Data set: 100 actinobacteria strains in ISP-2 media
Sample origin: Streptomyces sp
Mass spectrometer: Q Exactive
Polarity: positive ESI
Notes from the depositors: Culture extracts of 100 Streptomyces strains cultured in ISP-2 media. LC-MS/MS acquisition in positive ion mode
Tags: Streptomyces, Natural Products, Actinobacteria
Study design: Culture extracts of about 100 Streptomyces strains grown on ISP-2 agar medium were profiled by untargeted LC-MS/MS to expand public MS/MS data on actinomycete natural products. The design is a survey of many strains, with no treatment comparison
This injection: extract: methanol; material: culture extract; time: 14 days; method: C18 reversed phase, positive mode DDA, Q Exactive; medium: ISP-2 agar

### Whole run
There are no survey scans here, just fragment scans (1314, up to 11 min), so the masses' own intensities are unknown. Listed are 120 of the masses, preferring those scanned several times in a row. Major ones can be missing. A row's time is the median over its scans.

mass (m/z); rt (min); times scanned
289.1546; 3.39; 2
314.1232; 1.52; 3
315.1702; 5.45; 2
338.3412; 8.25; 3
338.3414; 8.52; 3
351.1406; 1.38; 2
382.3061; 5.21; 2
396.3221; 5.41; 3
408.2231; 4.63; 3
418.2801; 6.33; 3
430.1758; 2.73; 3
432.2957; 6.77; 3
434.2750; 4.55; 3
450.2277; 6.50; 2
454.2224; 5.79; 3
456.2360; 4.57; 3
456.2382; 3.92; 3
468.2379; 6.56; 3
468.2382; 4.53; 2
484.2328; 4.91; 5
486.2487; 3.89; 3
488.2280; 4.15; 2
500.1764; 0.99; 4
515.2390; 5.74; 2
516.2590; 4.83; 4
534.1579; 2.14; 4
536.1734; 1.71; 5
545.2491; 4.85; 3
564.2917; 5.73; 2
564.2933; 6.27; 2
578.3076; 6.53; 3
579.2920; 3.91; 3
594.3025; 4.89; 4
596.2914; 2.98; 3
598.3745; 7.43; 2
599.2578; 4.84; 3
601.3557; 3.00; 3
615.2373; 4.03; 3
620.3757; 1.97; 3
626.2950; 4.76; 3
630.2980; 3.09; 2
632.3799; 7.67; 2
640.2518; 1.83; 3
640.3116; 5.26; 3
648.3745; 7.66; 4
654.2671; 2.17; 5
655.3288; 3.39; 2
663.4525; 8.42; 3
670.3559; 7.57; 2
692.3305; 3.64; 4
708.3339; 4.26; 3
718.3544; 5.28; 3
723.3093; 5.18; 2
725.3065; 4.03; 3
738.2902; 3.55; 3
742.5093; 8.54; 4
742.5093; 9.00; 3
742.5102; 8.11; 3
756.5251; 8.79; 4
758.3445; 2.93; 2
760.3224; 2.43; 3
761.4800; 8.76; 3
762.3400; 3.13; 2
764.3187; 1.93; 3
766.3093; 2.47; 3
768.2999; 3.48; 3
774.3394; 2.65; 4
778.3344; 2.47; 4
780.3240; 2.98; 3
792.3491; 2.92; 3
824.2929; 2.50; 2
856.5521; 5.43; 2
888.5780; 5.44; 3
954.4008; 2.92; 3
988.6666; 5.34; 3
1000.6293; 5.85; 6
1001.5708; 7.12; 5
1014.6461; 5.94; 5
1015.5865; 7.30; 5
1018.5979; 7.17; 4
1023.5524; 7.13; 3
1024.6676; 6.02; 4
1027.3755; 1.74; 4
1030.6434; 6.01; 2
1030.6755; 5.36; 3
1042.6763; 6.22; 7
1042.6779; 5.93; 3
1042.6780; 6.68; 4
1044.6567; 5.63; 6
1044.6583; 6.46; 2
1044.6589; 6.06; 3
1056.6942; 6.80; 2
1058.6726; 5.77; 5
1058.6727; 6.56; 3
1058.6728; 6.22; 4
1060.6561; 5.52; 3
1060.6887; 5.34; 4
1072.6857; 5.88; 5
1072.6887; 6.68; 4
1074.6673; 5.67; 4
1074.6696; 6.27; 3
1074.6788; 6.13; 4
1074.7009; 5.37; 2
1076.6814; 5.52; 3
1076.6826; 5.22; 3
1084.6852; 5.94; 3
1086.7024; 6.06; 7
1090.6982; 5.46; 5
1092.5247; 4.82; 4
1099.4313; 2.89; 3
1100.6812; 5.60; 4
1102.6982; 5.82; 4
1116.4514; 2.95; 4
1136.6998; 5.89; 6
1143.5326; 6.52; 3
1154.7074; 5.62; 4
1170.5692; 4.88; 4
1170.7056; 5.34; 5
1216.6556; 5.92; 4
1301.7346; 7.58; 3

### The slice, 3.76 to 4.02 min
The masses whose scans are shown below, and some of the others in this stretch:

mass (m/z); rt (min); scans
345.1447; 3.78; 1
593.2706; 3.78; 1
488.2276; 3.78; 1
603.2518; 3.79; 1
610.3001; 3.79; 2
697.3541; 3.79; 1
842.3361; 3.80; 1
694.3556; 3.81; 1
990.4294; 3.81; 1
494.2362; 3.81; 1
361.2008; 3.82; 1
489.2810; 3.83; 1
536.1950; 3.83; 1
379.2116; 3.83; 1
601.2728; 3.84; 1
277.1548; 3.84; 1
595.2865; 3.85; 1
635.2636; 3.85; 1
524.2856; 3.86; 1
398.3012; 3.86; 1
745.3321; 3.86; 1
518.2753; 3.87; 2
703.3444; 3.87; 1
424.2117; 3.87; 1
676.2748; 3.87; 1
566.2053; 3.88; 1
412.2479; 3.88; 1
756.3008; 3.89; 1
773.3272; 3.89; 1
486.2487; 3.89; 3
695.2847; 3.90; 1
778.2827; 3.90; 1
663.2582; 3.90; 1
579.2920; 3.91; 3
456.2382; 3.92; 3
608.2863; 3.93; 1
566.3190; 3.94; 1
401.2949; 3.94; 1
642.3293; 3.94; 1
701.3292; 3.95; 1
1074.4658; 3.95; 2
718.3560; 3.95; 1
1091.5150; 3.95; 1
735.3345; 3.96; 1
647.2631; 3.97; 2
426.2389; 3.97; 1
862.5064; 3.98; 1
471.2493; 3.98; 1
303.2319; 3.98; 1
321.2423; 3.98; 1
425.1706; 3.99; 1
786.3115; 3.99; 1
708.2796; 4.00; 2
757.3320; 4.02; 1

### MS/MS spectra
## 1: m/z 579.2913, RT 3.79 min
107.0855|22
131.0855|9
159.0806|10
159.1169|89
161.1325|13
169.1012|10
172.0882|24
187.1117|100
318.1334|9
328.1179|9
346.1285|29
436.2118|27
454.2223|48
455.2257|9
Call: Ion formula probably C29H43N2O10+. Estimated probability 0.90.
Annotated peaks: 454.2223 C26H32NO6+; 436.2118 C26H30NO5+; 346.1285 C18H20NO6+; 328.1179 C18H18NO5+; 318.1334 C17H20NO5+; 187.1117 C13H15O+; 172.0882 C12H12O+•; 169.1012 C13H13+; 161.1325 C12H17+; 159.1169 C12H15+; 159.0806 C11H11O+; 131.0855 C10H11+; 107.0855 C8H11+

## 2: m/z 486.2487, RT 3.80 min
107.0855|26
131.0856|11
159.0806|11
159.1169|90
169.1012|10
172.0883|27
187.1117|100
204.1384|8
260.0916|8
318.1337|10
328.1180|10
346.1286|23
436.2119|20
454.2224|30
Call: Ion C27H36NO7+, likely [M+H]+ of C27H35NO7; structure open. Estimated probability 0.95.
Annotated peaks: 454.2224 C26H32NO6+ (loss of CH4O); 436.2119 C26H30NO5+; 346.1286 C18H20NO6+; 328.1180 C18H18NO5+; 318.1337 C17H20NO5+; 260.0916 C14H14NO4+; 204.1384 C13H18NO+; 187.1117 C13H15O+; 172.0883 C12H12O+•; 169.1012 C13H13+; 159.1169 C12H15+; 159.0806 C11H11O+; 131.0856 C10H11+; 107.0855 C8H11+

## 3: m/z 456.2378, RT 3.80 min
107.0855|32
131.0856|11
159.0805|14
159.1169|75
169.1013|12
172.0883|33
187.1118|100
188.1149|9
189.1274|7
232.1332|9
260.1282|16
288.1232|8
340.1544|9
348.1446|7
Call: Ion formula probably C26H34NO6+. A better scan would help confirm this. Estimated probability 0.73.
Annotated peaks: 348.1446 C18H22NO6+; 340.1544 C20H22NO4+; 288.1232 C16H18NO4+; 260.1282 C15H18NO3+; 232.1332 C14H18NO2+; 189.1274 C13H17O+; 187.1118 C13H15O+; 172.0883 C12H12O+•; 169.1013 C13H13+; 159.1169 C12H15+; 159.0805 C11H11O+; 131.0856 C10H11+; 107.0855 C8H11+

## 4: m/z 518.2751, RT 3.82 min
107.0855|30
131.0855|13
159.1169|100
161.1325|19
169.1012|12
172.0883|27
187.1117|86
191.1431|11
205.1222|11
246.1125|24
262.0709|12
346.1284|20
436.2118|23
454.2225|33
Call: Ion C28H40NO8+, likely [M+H]+ of C28H39NO8; structure open. Estimated probability 0.96.
Annotated peaks: 454.2225 C26H32NO6+; 436.2118 C26H30NO5+; 346.1284 C18H20NO6+; 262.0709 C13H12NO5+; 246.1125 C14H16NO3+; 205.1222 C13H17O2+; 191.1431 C13H19O+; 187.1117 C13H15O+; 172.0883 C12H12O+•; 169.1012 C13H13+; 161.1325 C12H17+; 159.1169 C12H15+; 131.0855 C10H11+; 107.0855 C8H11+

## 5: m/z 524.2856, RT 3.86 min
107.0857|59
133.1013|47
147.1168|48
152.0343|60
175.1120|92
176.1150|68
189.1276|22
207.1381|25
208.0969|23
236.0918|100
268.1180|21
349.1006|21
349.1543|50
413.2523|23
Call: Ion formula probably C27H42NO9+. Estimated probability 0.54.
Annotated peaks: 413.2523 C22H37O7+; 268.1180 C13H18NO5+; 236.0918 C12H14NO4+; 208.0969 C11H14NO3+; 207.1381 C13H19O2+; 189.1276 C13H17O+; 175.1120 C12H15O+; 152.0343 C7H6NO3+; 147.1168 C11H15+; 133.1013 C10H13+; 107.0857 C8H11+

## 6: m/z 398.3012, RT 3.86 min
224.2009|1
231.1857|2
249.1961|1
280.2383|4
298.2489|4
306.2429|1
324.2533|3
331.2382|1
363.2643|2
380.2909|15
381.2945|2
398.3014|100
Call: Ion C21H40N3O4+, likely [M+H]+ of C21H39N3O4; structure open. Estimated probability 0.91.
Annotated peaks: 398.3014 C21H40N3O4+ precursor; 380.2909 C21H38N3O3+ (loss of H2O); 363.2643 C21H35N2O3+ (loss of H2O + NH3); 331.2382 C20H31N2O2+; 324.2533 C19H34NO3+ (loss of C2H6N2O); 306.2429 C19H32NO2+ (loss of C2H8N2O2); 298.2489 C16H32N3O2+; 280.2383 C16H30N3O+; 249.1961 C15H25N2O+; 224.2009 C14H26NO+

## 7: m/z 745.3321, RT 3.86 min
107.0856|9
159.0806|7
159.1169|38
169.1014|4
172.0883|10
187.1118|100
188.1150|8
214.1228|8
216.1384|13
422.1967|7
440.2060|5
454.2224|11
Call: Fragments with one fitting formula: 159.1169 C12H15+, 107.0856 C8H11+. Candidate ion formulas, none certain: C42H53N2O6S2+, score 0.19.

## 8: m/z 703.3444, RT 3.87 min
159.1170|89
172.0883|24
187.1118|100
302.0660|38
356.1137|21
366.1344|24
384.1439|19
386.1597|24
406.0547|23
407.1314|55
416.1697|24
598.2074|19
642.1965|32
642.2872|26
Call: Fragments with one fitting formula: 159.1170 C12H15+.

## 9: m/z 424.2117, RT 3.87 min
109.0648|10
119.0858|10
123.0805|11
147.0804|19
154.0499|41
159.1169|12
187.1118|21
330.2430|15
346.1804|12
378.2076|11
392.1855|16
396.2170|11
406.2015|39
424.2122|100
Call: Composition C25H30NO5+; not identified further. Estimated probability 0.97.
Annotated peaks: 424.2122 C25H30NO5+ precursor; 406.2015 C25H28NO4+ (loss of H2O); 396.2170 C24H30NO4+ (loss of CO); 392.1855 C24H26NO4+ (loss of CH4O); 378.2076 C24H28NO3+ (loss of CH2O2); 346.1804 C23H24NO2+ (loss of C2H6O3); 187.1118 C13H15O+; 159.1169 C12H15+; 154.0499 C7H8NO3+; 147.0804 C10H11O+; 123.0805 C8H11O+; 119.0858 C9H11+; 109.0648 C7H9O+

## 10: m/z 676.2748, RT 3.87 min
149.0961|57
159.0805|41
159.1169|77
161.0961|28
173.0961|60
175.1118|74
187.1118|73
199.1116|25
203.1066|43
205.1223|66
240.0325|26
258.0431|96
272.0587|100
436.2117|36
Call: Fragments with one fitting formula: 159.1169 C12H15+, 149.0961 C10H13O+.

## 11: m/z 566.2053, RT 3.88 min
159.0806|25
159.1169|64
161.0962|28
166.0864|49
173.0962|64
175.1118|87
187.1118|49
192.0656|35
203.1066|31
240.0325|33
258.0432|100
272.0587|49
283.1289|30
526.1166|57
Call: Fragments with one fitting formula: 159.1169 C12H15+.

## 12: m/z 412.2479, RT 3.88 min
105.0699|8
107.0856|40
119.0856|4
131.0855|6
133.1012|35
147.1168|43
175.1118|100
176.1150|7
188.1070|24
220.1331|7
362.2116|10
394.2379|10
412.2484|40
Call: Composition C25H34NO4+; not identified further. Estimated probability 0.99.
Annotated peaks: 412.2484 C25H34NO4+ precursor; 394.2379 C25H32NO3+ (loss of H2O); 362.2116 C24H28NO2+; 220.1331 C13H18NO2+; 188.1070 C12H14NO+; 175.1118 C12H15O+; 147.1168 C11H15+; 133.1012 C10H13+; 131.0855 C10H11+; 119.0856 C9H11+; 107.0856 C8H11+; 105.0699 C8H9+

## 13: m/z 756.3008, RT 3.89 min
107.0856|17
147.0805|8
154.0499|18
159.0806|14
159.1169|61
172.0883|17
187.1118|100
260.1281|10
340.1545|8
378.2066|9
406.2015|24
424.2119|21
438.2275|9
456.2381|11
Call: Fragments with one fitting formula: 159.1169 C12H15+, 154.0499 C7H8NO3+, 107.0856 C8H11+. Candidate ion formulas, none certain: C42H46NO12+, score 0.47.

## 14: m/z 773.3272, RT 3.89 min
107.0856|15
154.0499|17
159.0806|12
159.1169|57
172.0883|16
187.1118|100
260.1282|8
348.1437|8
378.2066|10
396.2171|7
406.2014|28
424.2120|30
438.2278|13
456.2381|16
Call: Fragments with one fitting formula: 159.1169 C12H15+, 154.0499 C7H8NO3+, 107.0856 C8H11+.

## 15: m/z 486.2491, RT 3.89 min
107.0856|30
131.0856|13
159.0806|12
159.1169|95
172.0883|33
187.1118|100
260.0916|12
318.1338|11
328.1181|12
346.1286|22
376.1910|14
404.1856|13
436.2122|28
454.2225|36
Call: Ion C27H36NO7+, likely [M+H]+ of C27H35NO7; structure open. Estimated probability 0.95.
Annotated peaks: 454.2225 C26H32NO6+ (loss of CH4O); 436.2122 C26H30NO5+; 404.1856 C25H26NO4+; 376.1910 C24H26NO3+; 346.1286 C18H20NO6+; 328.1181 C18H18NO5+; 318.1338 C17H20NO5+; 260.0916 C14H14NO4+; 187.1118 C13H15O+; 172.0883 C12H12O+•; 159.1169 C12H15+; 159.0806 C11H11O+; 131.0856 C10H11+; 107.0856 C8H11+

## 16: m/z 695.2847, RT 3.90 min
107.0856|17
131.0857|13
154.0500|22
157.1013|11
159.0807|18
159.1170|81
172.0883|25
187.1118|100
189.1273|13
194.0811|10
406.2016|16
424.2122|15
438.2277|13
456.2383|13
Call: Fragments with one fitting formula: 159.1170 C12H15+, 157.1013 C12H13+, 154.0500 C7H8NO3+, 131.0857 C10H11+, 107.0856 C8H11+.

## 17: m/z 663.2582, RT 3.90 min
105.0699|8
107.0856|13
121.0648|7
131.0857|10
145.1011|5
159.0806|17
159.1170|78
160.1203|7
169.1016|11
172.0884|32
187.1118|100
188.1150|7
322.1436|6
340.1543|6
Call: Fragments with one fitting formula: 169.1016 C13H13+, 159.1170 C12H15+, 145.1011 C11H13+, 131.0857 C10H11+, 121.0648 C8H9O+, 107.0856 C8H11+, 105.0699 C8H9+.

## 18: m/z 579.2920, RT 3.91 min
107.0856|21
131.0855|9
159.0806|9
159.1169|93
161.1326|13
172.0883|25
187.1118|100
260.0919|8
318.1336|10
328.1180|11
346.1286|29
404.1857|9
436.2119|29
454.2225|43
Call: Ion formula probably C29H43N2O10+. Estimated probability 0.90.
Annotated peaks: 454.2225 C26H32NO6+; 436.2119 C26H30NO5+; 346.1286 C18H20NO6+; 328.1180 C18H18NO5+; 318.1336 C17H20NO5+; 260.0919 C14H14NO4+; 187.1118 C13H15O+; 172.0883 C12H12O+•; 161.1326 C12H17+; 159.1169 C12H15+; 159.0806 C11H11O+; 131.0855 C10H11+; 107.0856 C8H11+

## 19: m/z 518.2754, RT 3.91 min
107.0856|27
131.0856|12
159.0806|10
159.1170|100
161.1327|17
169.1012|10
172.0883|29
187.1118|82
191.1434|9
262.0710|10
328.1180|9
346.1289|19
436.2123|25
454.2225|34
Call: Ion C28H40NO8+, likely [M+H]+ of C28H39NO8; structure open. Estimated probability 0.96.
Annotated peaks: 454.2225 C26H32NO6+; 436.2123 C26H30NO5+; 346.1289 C18H20NO6+; 328.1180 C18H18NO5+; 262.0710 C13H12NO5+; 191.1434 C13H19O+; 187.1118 C13H15O+; 172.0883 C12H12O+•; 169.1012 C13H13+; 161.1327 C12H17+; 159.1170 C12H15+; 159.0806 C11H11O+; 131.0856 C10H11+; 107.0856 C8H11+

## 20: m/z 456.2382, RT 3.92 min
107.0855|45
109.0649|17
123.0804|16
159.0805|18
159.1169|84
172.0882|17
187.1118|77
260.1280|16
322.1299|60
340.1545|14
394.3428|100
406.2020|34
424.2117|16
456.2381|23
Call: Ion formula probably C26H34NO6+. Estimated probability 0.81.
Annotated peaks: 456.2381 C26H34NO6+ precursor; 424.2117 C25H30NO5+ (loss of CH4O); 406.2020 C25H28NO4+; 340.1545 C20H22NO4+; 322.1299 C16H20NO6+; 260.1280 C15H18NO3+; 187.1118 C13H15O+; 172.0882 C12H12O+•; 159.1169 C12H15+; 159.0805 C11H11O+; 123.0804 C8H11O+; 109.0649 C7H9O+; 107.0855 C8H11+

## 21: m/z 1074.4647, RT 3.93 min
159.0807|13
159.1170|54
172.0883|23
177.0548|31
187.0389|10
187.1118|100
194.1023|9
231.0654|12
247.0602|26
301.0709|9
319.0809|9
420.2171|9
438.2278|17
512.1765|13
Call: Fragments with one fitting formula: 159.1170 C12H15+.

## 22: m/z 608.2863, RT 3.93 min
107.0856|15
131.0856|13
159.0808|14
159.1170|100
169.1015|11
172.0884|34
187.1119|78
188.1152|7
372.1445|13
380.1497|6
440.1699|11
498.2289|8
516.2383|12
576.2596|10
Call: Candidate ion formulas, none certain: C34H42NO9+, score 0.75. Under C34H42NO9+: fragments: 576.2596 C33H38NO8+, 516.2383 C31H34NO6+, 498.2289 C31H32NO5+, 440.1699 C24H26NO7+, 380.1497 C22H22NO5+, 372.1445 C20H22NO6+, 187.1119 C13H15O+, 169.1015 C13H13+, 159.1170 C12H15+, 159.0808 C11H11O+, 131.0856 C10H11+, 107.0856 C8H11+.

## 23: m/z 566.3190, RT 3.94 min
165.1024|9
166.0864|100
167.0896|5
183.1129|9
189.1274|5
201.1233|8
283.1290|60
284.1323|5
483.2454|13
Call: Ion C27H44N5O8+, likely [M+NH4]+ of C27H40N4O8; structure open. A better scan would help confirm this. Estimated probability 0.89.
Annotated peaks: 483.2454 C22H35N4O8+ (loss of C5H9N); 283.1290 C13H19N2O5+; 201.1233 C9H17N2O3+; 189.1274 C13H17O+; 183.1129 C9H15N2O2+; 166.0864 C9H12NO2+; 165.1024 C9H13N2O+

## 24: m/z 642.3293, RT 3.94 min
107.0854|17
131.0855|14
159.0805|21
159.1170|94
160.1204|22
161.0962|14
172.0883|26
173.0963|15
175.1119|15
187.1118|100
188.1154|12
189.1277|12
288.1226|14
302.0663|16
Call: Fragments with one fitting formula: 159.1170 C12H15+, 131.0855 C10H11+, 107.0854 C8H11+.

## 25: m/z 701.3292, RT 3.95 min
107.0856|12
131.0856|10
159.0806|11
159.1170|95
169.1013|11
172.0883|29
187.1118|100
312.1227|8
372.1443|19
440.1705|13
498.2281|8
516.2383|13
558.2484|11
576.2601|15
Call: Fragments with one fitting formula: 169.1013 C13H13+, 159.1170 C12H15+, 131.0856 C10H11+, 107.0856 C8H11+.

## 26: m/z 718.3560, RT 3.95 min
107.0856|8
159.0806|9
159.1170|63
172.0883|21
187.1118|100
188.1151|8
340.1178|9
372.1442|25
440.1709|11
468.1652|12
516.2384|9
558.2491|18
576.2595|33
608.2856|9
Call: Fragments with one fitting formula: 159.1170 C12H15+, 107.0856 C8H11+.

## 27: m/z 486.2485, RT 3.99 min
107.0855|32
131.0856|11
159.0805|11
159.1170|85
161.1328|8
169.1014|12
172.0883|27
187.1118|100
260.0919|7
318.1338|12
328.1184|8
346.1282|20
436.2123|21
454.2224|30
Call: Ion C27H36NO7+, likely [M+H]+ of C27H35NO7; structure open. Estimated probability 0.95.
Annotated peaks: 454.2224 C26H32NO6+ (loss of CH4O); 436.2123 C26H30NO5+; 346.1282 C18H20NO6+; 328.1184 C18H18NO5+; 318.1338 C17H20NO5+; 260.0919 C14H14NO4+; 187.1118 C13H15O+; 172.0883 C12H12O+•; 169.1014 C13H13+; 161.1328 C12H17+; 159.1170 C12H15+; 159.0805 C11H11O+; 131.0856 C10H11+; 107.0855 C8H11+

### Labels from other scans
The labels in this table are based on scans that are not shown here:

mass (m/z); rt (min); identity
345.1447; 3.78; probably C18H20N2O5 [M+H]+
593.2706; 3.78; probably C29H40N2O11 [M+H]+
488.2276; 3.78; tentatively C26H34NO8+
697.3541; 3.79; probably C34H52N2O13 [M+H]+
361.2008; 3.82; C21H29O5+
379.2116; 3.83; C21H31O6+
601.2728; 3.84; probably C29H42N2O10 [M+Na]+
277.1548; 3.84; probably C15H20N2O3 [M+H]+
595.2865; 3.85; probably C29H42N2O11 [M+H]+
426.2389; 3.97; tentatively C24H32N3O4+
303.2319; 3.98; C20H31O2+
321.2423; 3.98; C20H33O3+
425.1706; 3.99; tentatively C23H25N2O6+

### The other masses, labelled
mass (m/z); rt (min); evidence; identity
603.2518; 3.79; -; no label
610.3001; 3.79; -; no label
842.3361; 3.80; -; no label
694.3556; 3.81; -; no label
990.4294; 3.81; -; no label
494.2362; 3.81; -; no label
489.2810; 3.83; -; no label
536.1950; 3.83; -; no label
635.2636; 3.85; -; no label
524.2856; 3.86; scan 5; tentatively C27H42NO9+
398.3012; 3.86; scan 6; probably C21H39N3O4 [M+H]+
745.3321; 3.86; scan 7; no label
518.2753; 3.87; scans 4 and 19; probably C28H39NO8 [M+H]+
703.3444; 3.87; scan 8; no label
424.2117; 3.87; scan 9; C25H30NO5+
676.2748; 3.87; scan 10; no label
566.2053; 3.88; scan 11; no label
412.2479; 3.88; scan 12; C25H34NO4+
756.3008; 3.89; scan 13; no label
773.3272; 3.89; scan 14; no label
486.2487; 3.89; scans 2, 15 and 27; probably C27H35NO7 [M+H]+
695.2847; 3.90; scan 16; no label
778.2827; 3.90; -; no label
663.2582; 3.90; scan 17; no label
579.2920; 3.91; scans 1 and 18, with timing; probably [M+H]+ of the molecule that gives 601.2728 (C29H42N2O10)
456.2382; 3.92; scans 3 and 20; tentatively C26H34NO6+
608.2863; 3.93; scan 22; no label
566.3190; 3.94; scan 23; probably C27H40N4O8 [M+NH4]+
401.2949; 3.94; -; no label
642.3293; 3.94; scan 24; no label
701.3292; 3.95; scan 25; no label
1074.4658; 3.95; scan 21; no label
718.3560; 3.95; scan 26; no label
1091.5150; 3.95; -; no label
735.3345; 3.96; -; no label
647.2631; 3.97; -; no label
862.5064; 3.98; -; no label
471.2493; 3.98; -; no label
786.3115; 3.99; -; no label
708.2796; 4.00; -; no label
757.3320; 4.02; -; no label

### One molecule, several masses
- At 3.84 min, 2 masses probably come from one molecule, C29H42N2O10: 601.2728 [M+Na]+ and 579.2920 [M+H]+.